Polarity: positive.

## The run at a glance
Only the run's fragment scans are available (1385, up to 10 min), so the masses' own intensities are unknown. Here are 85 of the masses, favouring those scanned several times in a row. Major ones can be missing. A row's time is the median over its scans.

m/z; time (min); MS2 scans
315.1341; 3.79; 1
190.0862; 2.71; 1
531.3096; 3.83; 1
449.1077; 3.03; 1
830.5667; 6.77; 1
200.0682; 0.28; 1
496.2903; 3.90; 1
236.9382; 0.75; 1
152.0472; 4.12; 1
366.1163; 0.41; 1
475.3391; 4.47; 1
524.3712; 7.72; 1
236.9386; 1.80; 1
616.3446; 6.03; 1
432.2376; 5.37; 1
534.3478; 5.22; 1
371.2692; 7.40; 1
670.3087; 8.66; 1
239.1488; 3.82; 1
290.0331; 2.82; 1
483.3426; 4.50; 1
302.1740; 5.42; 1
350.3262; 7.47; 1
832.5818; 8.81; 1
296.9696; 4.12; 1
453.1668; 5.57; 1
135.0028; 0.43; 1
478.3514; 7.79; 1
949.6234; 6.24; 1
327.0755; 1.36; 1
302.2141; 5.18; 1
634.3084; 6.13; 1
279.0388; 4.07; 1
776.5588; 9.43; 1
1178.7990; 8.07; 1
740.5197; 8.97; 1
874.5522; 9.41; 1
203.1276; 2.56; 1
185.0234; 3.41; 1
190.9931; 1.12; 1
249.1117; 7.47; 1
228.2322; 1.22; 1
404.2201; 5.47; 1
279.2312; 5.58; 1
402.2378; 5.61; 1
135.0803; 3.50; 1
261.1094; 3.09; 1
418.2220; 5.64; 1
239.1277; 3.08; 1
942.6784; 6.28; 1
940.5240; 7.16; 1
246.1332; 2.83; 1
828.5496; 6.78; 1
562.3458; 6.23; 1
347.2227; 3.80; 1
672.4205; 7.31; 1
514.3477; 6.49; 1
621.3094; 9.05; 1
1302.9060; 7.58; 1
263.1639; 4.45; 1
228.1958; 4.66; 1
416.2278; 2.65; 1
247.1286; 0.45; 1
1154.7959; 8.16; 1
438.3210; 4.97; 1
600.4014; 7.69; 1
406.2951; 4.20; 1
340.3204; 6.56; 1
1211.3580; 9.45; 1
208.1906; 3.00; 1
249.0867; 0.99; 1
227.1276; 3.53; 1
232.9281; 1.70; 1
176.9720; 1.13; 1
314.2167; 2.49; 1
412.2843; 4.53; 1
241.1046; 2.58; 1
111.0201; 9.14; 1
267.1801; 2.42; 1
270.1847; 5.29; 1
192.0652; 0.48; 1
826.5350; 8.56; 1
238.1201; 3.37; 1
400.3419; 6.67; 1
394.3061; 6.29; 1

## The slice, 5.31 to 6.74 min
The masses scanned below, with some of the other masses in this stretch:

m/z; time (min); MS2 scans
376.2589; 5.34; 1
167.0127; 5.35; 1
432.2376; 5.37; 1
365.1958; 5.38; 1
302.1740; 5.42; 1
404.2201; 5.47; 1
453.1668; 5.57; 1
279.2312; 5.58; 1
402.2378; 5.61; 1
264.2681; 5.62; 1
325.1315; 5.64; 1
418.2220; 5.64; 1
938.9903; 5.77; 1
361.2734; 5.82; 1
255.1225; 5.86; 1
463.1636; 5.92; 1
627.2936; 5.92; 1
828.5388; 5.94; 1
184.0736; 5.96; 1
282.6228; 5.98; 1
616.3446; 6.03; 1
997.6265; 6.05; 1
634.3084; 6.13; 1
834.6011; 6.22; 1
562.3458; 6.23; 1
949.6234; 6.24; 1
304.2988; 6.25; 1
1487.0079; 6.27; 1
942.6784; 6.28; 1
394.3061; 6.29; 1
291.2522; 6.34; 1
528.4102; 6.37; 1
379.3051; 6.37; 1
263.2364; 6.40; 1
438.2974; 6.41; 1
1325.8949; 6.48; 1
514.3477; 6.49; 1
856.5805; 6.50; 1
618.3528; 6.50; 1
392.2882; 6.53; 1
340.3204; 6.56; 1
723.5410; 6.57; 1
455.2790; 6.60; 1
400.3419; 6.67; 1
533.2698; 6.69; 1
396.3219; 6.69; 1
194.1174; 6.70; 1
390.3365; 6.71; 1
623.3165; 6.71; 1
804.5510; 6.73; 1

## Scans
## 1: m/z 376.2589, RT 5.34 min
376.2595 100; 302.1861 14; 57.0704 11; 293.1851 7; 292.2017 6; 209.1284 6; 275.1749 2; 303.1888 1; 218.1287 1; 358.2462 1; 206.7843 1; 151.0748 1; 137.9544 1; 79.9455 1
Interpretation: Ion formula C21H34N3O3+; adduct and structure open. Estimated probability 0.93.
Assigned peaks:
57.0704: C4H9+
151.0748: C9H11O2+
209.1284: C11H17N2O2+ loss of C10H17NO
218.1287: C12H16N3O+ loss of C9H18O2
275.1749: C16H23N2O2+ loss of C5H11NO
292.2017: C16H26N3O2+ loss of C5H8O
293.1851: C16H25N2O3+ loss of C5H9N
302.1861: C17H24N3O2+ loss of C4H10O
376.2595: C21H34N3O3+ precursor

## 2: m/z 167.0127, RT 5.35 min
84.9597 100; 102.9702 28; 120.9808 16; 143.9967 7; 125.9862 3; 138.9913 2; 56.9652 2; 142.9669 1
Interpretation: Reads as inorganic or metal-containing ion. Estimated probability 0.80.

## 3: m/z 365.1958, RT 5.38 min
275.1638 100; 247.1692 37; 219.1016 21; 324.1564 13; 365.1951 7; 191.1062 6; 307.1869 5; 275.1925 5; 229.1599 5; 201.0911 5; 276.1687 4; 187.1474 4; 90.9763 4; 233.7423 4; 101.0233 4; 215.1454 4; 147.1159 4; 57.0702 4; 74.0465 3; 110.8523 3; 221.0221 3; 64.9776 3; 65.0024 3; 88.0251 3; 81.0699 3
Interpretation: Ion formula C20H29O6+; adduct and structure open. Estimated probability 0.93.
Assigned peaks:
101.0233: C4H5O3+
187.1474: C14H19+ loss of C6H10O6
191.1062: C12H15O2+ loss of C8H14O4
201.0911: C13H13O2+ loss of C7H16O4
219.1016: C13H15O3+ loss of C7H14O3
247.1692: C16H23O2+ loss of C4H6O4
275.1638: C17H23O3+ loss of C3H6O3
324.1564: C17H24O6+•
365.1951: C20H29O6+ precursor

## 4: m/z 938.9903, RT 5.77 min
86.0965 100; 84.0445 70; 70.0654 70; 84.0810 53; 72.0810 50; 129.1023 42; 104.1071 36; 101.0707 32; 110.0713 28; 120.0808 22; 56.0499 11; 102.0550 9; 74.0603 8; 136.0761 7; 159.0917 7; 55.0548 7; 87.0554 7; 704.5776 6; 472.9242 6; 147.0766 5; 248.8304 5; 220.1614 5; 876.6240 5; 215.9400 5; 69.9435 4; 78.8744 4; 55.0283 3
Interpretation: By mass alone: 159.0917 C10H11N2+, 147.0766 C5H11N2O3+, 136.0761 C8H10NO+, 129.1023 C6H13N2O+, 120.0808 C8H10N+, 110.0713 C5H8N3+, 104.1071 C5H14NO+, 102.0550 C4H8NO2+, 101.0707 C4H9N2O+, 87.0554 C3H7N2O+, 86.0965 C5H12N+, 84.0810 C5H10N+, 84.0445 C4H6NO+, 74.0603 C3H8NO+, 72.0810 C4H10N+, 70.0654 C4H8N+, 56.0499 C3H6N+, 55.0548 C4H7+. No confident formula. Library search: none.

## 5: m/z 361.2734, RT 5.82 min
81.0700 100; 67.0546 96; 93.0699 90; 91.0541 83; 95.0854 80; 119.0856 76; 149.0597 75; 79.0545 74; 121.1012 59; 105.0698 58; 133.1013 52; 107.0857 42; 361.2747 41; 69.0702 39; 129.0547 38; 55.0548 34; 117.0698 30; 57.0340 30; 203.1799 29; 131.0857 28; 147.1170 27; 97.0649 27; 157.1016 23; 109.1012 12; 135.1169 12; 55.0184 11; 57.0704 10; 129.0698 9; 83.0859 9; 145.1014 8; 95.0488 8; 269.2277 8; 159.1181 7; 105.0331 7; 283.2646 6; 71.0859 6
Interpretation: Ion formula C23H37O3+; adduct and structure open. Estimated probability 1.00.
Assigned peaks:
55.0184: C3H3O+
55.0548: C4H7+
57.0340: C3H5O+
57.0704: C4H9+
67.0546: C5H7+
69.0702: C5H9+
71.0859: C5H11+
79.0545: C6H7+
81.0700: C6H9+
83.0859: C6H11+
91.0541: C7H7+
93.0699: C7H9+
95.0488: C6H7O+
95.0854: C7H11+
97.0649: C6H9O+
105.0331: C7H5O+
105.0698: C8H9+
107.0857: C8H11+
109.1012: C8H13+
117.0698: C9H9+
119.0856: C9H11+
121.1012: C9H13+
129.0547: C6H9O3+
129.0698: C10H9+
131.0857: C10H11+
133.1013: C10H13+
135.1169: C10H15+
145.1014: C11H13+
147.1170: C11H15+
149.0597: C9H9O2+
157.1016: C12H13+
203.1799: C15H23+ loss of C8H14O3
361.2747: C23H37O3+ precursor

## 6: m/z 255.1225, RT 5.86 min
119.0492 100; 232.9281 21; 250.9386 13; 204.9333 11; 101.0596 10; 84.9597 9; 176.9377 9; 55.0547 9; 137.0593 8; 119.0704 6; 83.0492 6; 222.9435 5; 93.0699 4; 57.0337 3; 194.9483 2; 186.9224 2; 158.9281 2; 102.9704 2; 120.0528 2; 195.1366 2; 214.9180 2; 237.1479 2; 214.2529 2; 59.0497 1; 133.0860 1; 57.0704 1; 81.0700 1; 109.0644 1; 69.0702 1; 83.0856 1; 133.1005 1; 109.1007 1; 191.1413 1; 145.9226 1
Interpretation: Likely formula C13H18O5 ([M+H]+, ion C13H19O5+). Estimated probability 0.92.
Assigned peaks:
55.0547: C4H7+
83.0492: C5H7O+ loss of C8H12O4
93.0699: C7H9+ loss of C6H10O5
101.0596: C5H9O2+ loss of C8H10O3
119.0492: C8H7O+ loss of C5H12O4
119.0704: C5H11O3+ loss of C8H8O2
137.0593: C8H9O2+ loss of C5H10O3
Ranked candidates for C13H18O5 [M+H]+:
0.38 [3-hydroxy-2,2-bis(hydroxymethyl)propyl] 4-methylbenzoate, Cc1ccc(C(=O)OCC(CO)(CO)CO)cc1
0.62 not listed

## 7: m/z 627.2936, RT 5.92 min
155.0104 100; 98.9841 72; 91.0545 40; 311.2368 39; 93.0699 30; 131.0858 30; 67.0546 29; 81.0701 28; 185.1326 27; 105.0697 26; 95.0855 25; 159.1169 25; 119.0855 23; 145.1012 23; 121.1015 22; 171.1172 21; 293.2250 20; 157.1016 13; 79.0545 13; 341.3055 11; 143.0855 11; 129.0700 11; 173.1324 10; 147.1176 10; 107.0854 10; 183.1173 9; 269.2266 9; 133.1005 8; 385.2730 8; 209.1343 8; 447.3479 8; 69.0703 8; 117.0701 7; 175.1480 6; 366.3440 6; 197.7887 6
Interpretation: By mass alone: 173.1324 C13H17+, 171.1172 C13H15+, 159.1169 C12H15+, 157.1016 C12H13+, 145.1012 C11H13+, 143.0855 C11H11+, 133.1005 C10H13+, 131.0858 C10H11+, 129.0700 C10H9+, 121.1015 C9H13+, 119.0855 C9H11+, 117.0701 C9H9+, 107.0854 C8H11+, 105.0697 C8H9+, 95.0855 C7H11+, 93.0699 C7H9+, 91.0545 C7H7+, 81.0701 C6H9+, 79.0545 C6H7+, 69.0703 C5H9+, 67.0546 C5H7+. No confident formula. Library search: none. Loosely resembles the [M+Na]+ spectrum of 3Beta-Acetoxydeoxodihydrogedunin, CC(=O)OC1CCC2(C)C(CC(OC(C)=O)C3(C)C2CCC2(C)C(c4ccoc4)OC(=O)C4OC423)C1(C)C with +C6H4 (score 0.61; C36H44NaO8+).

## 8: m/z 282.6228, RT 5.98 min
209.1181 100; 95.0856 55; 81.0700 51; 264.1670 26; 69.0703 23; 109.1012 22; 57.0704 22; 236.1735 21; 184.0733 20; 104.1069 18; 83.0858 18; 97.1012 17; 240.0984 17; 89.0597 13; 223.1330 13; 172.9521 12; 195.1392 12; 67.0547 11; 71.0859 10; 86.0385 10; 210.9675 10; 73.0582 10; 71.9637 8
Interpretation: By mass alone: 81.0700 C6H9+, 71.0859 C5H11+, 69.0703 C5H9+, 67.0547 C5H7+, 57.0704 C4H9+. No confident formula. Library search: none.

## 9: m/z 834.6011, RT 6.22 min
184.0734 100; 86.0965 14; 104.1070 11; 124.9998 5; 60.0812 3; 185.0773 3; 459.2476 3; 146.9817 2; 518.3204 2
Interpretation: Level 3: PC 40:6 | C48H84NO8P | [M+H]+. Only the total of carbons and double bonds is known.
Assigned peaks:
86.0965: C5H12N+
104.1070: C5H14NO+
124.9998: C2H6O4P+
184.0734: C5H15NO4P+

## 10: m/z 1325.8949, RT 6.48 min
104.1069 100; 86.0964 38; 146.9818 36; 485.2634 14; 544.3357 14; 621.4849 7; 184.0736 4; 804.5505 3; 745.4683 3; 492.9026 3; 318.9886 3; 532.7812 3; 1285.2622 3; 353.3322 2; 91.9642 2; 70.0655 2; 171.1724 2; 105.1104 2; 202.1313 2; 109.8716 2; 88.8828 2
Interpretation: By mass alone: 104.1069 C5H14NO+, 86.0964 C5H12N+. No confident formula. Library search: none.

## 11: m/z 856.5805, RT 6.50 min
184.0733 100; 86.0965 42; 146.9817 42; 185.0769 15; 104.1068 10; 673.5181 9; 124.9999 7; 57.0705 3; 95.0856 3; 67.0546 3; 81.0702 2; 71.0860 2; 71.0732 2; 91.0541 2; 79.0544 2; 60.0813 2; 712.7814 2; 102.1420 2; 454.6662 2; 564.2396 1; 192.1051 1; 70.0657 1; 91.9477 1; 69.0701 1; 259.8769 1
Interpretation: [M+H]+ of PC 42:9, C50H82NO8P. Estimated probability 0.94.
Assigned peaks:
86.0965: C5H12N+
104.1068: C5H14NO+
124.9999: C2H6O4P+
184.0733: C5H15NO4P+

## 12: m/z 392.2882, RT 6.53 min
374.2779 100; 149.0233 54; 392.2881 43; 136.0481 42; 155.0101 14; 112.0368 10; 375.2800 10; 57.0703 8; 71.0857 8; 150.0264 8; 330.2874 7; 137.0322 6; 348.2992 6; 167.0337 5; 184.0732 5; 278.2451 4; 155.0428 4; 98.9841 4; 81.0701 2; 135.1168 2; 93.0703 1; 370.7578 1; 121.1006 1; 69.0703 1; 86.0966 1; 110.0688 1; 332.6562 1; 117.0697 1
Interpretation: Likely formula C20H39N3O3 ([M+Na]+, ion C20H39N3NaO3+). Estimated probability 0.96.
Assigned peaks:
57.0703: C4H9+
71.0857: C5H11+
112.0368: C3H7NNaO2+
136.0481: C4H7N3NaO+
137.0322: C4H6N2NaO2+
149.0233: C8H5O3+
330.2874: C19H37N3Na+ loss of CH2O3
348.2992: C19H39N3NaO+ loss of CO2
374.2779: C20H37N3NaO2+ loss of H2O
392.2881: C20H39N3NaO3+ precursor

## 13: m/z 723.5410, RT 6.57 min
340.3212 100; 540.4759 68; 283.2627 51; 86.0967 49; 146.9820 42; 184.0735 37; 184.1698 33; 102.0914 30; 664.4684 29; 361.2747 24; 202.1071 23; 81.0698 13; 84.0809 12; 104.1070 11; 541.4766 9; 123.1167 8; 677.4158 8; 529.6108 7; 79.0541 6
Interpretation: Likely formula C39H77N2O6P ([M+Na]+, ion C39H77N2NaO6P+). Estimated probability 0.91.
Assigned peaks:
79.0541: C6H7+
81.0698: C6H9+
84.0809: C5H10N+
86.0967: C5H12N+
102.0914: C5H12NO+
104.1070: C5H14NO+
123.1167: C9H15+
146.9820: C2H5NaO4P+
184.1698: C11H22NO+
283.2627: C18H35O2+
340.3212: C21H42NO2+
664.4684: C36H68NNaO6P+ loss of C3H9N

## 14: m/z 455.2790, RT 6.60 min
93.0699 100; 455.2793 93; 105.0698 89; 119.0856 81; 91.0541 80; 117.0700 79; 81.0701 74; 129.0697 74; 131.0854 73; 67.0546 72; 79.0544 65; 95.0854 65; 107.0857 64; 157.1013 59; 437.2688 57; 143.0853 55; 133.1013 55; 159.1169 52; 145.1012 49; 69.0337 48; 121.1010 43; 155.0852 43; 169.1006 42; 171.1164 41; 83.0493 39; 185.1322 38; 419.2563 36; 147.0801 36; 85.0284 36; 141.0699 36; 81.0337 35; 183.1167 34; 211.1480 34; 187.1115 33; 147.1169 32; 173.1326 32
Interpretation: Ion formula C28H39O5+; adduct and structure open. Estimated probability 0.96.
Assigned peaks:
67.0546: C5H7+
69.0337: C4H5O+
79.0544: C6H7+
81.0337: C5H5O+
81.0701: C6H9+
83.0493: C5H7O+
85.0284: C4H5O2+
91.0541: C7H7+
93.0699: C7H9+
95.0854: C7H11+
105.0698: C8H9+
107.0857: C8H11+
117.0700: C9H9+
119.0856: C9H11+
121.1010: C9H13+
129.0697: C10H9+
131.0854: C10H11+
133.1013: C10H13+
141.0699: C11H9+
143.0853: C11H11+
145.1012: C11H13+
147.0801: C10H11O+
147.1169: C11H15+
155.0852: C12H11+
157.1013: C12H13+
159.1169: C12H15+
169.1006: C13H13+
171.1164: C13H15+
173.1326: C13H17+
183.1167: C14H15+
185.1322: C14H17+
187.1115: C13H15O+
211.1480: C16H19+
419.2563: C28H35O3+ loss of 2 H2O
437.2688: C28H37O4+ loss of H2O
455.2793: C28H39O5+ precursor

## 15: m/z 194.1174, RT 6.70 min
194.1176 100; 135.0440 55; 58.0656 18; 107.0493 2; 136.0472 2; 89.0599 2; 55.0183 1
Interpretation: [M]+ of C11H16NO2; best candidate, uncertain: (4-carboxyphenyl)methyl-trimethylazanium, C[N+](C)(C)Cc1ccc(C(=O)O)cc1. Estimated probability 0.58.
Assigned peaks:
58.0656: C3H8N+ loss of C8H8O2
135.0440: C8H7O2+ loss of C3H9N
194.1176: C11H16NO2+ precursor
Ranked candidates for C11H16NO2 [M]+:
0.58 (4-carboxyphenyl)methyl-trimethylazanium, C[N+](C)(C)Cc1ccc(C(=O)O)cc1
0.06 (3-carboxyphenyl)methyl-trimethylazanium, C[N+](C)(C)Cc1cccc(C(=O)O)c1
0.36 not listed

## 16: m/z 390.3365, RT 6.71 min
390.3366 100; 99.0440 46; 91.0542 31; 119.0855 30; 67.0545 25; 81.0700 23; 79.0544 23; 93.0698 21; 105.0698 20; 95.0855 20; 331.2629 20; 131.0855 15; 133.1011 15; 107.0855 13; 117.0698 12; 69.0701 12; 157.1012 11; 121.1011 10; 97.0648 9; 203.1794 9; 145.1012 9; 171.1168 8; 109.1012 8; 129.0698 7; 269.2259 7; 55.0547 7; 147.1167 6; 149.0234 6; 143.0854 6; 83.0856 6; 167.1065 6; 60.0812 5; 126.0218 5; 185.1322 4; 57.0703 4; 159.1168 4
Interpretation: Likely the lipid FA 20:4 ester of choline (C25H44NO2, [M]+). Estimated probability 0.72.
Assigned peaks:
55.0547: C4H7+
57.0703: C4H9+
60.0812: C3H10N+
67.0545: C5H7+
69.0701: C5H9+
79.0544: C6H7+
81.0700: C6H9+
83.0856: C6H11+
91.0542: C7H7+
93.0698: C7H9+
95.0855: C7H11+
97.0648: C6H9O+
99.0440: C5H7O2+
105.0698: C8H9+
107.0855: C8H11+
109.1012: C8H13+
117.0698: C9H9+
119.0855: C9H11+
121.1011: C9H13+
129.0698: C10H9+
131.0855: C10H11+
133.1011: C10H13+
143.0854: C11H11+
145.1012: C11H13+
147.1167: C11H15+
157.1012: C12H13+
159.1168: C12H15+
167.1065: C10H15O2+
171.1168: C13H15+
185.1322: C14H17+
203.1794: C15H23+ loss of C10H21NO2
331.2629: C22H35O2+ loss of C3H9N
390.3366: C25H44NO2+ precursor

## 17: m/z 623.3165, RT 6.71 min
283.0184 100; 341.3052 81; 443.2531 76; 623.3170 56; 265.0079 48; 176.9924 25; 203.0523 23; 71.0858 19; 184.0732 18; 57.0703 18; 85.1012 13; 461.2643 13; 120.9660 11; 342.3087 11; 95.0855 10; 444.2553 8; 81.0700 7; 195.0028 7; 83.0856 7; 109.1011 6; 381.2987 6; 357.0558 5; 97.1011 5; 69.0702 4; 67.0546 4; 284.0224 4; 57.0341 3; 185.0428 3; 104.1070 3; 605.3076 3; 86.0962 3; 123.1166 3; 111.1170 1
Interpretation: Likely the lipid LPI 18:0 (C27H53O12P, [M+Na]+). Estimated probability 0.77.
Assigned peaks:
57.0703: C4H9+
69.0702: C5H9+
71.0858: C5H11+
81.0700: C6H9+
83.0856: C6H11+
85.1012: C6H13+
95.0855: C7H11+
97.1011: C7H13+
109.1011: C8H13+
176.9924: C3H7NaO5P+
195.0028: C3H9NaO6P+
203.0523: C6H12NaO6+
265.0079: C6H11NaO8P+
283.0184: C6H13NaO9P+
341.3052: C21H41O3+
357.0558: C9H19NaO11P+
443.2531: C21H41NaO6P+ loss of C6H12O6
461.2643: C21H43NaO7P+ loss of C6H10O5
623.3170: C27H53NaO12P+ precursor

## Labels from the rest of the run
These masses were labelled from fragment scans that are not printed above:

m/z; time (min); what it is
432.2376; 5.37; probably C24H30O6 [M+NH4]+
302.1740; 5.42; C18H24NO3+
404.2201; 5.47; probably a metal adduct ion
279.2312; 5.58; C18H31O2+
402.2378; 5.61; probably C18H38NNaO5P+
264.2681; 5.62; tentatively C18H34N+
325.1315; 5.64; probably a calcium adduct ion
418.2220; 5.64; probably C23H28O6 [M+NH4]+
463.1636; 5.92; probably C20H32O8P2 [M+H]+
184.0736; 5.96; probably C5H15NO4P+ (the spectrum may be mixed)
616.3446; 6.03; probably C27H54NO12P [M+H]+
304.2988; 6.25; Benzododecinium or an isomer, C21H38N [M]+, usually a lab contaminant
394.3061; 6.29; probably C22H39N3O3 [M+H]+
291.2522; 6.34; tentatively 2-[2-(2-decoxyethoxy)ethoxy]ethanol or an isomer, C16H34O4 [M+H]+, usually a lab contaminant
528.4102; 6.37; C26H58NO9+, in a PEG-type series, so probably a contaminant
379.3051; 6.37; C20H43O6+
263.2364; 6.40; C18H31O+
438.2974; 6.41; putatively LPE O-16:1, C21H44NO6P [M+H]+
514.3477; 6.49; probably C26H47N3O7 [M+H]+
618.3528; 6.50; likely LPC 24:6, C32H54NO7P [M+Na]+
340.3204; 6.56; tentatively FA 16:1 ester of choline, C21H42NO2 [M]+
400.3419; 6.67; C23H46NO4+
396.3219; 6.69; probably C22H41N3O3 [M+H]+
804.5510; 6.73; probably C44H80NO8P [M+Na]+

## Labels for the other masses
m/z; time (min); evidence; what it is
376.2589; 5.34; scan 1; C21H34N3O3+
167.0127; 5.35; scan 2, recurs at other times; probably an inorganic or metal-containing ion (perhaps background, or a peak's tail)
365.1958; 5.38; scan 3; C20H29O6+
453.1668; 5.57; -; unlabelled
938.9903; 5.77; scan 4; unlabelled
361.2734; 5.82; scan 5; C23H37O3+
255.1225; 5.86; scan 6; probably C13H18O5 [M+H]+
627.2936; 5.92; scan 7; unlabelled
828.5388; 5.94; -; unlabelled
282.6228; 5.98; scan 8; unlabelled
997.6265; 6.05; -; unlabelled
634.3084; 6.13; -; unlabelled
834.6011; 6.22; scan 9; PC 40:6, C48H84NO8P [M+H]+
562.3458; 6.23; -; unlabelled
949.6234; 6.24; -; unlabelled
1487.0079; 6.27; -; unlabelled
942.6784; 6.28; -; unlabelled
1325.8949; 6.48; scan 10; unlabelled
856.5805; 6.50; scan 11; PC 42:9, C50H82NO8P [M+H]+
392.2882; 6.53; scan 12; probably C20H39N3O3 [M+Na]+
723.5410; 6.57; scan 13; probably C39H77N2O6P [M+Na]+
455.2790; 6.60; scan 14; C28H39O5+
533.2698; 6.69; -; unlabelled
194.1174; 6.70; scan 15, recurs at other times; tentatively (4-carboxyphenyl)methyl-trimethylazanium, C11H16NO2 [M]+, usually a lab contaminant (perhaps background, or a peak's tail)
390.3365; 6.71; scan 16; likely FA 20:4 ester of choline, C25H44NO2 [M]+
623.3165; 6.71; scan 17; likely LPI 18:0, C27H53O12P [M+Na]+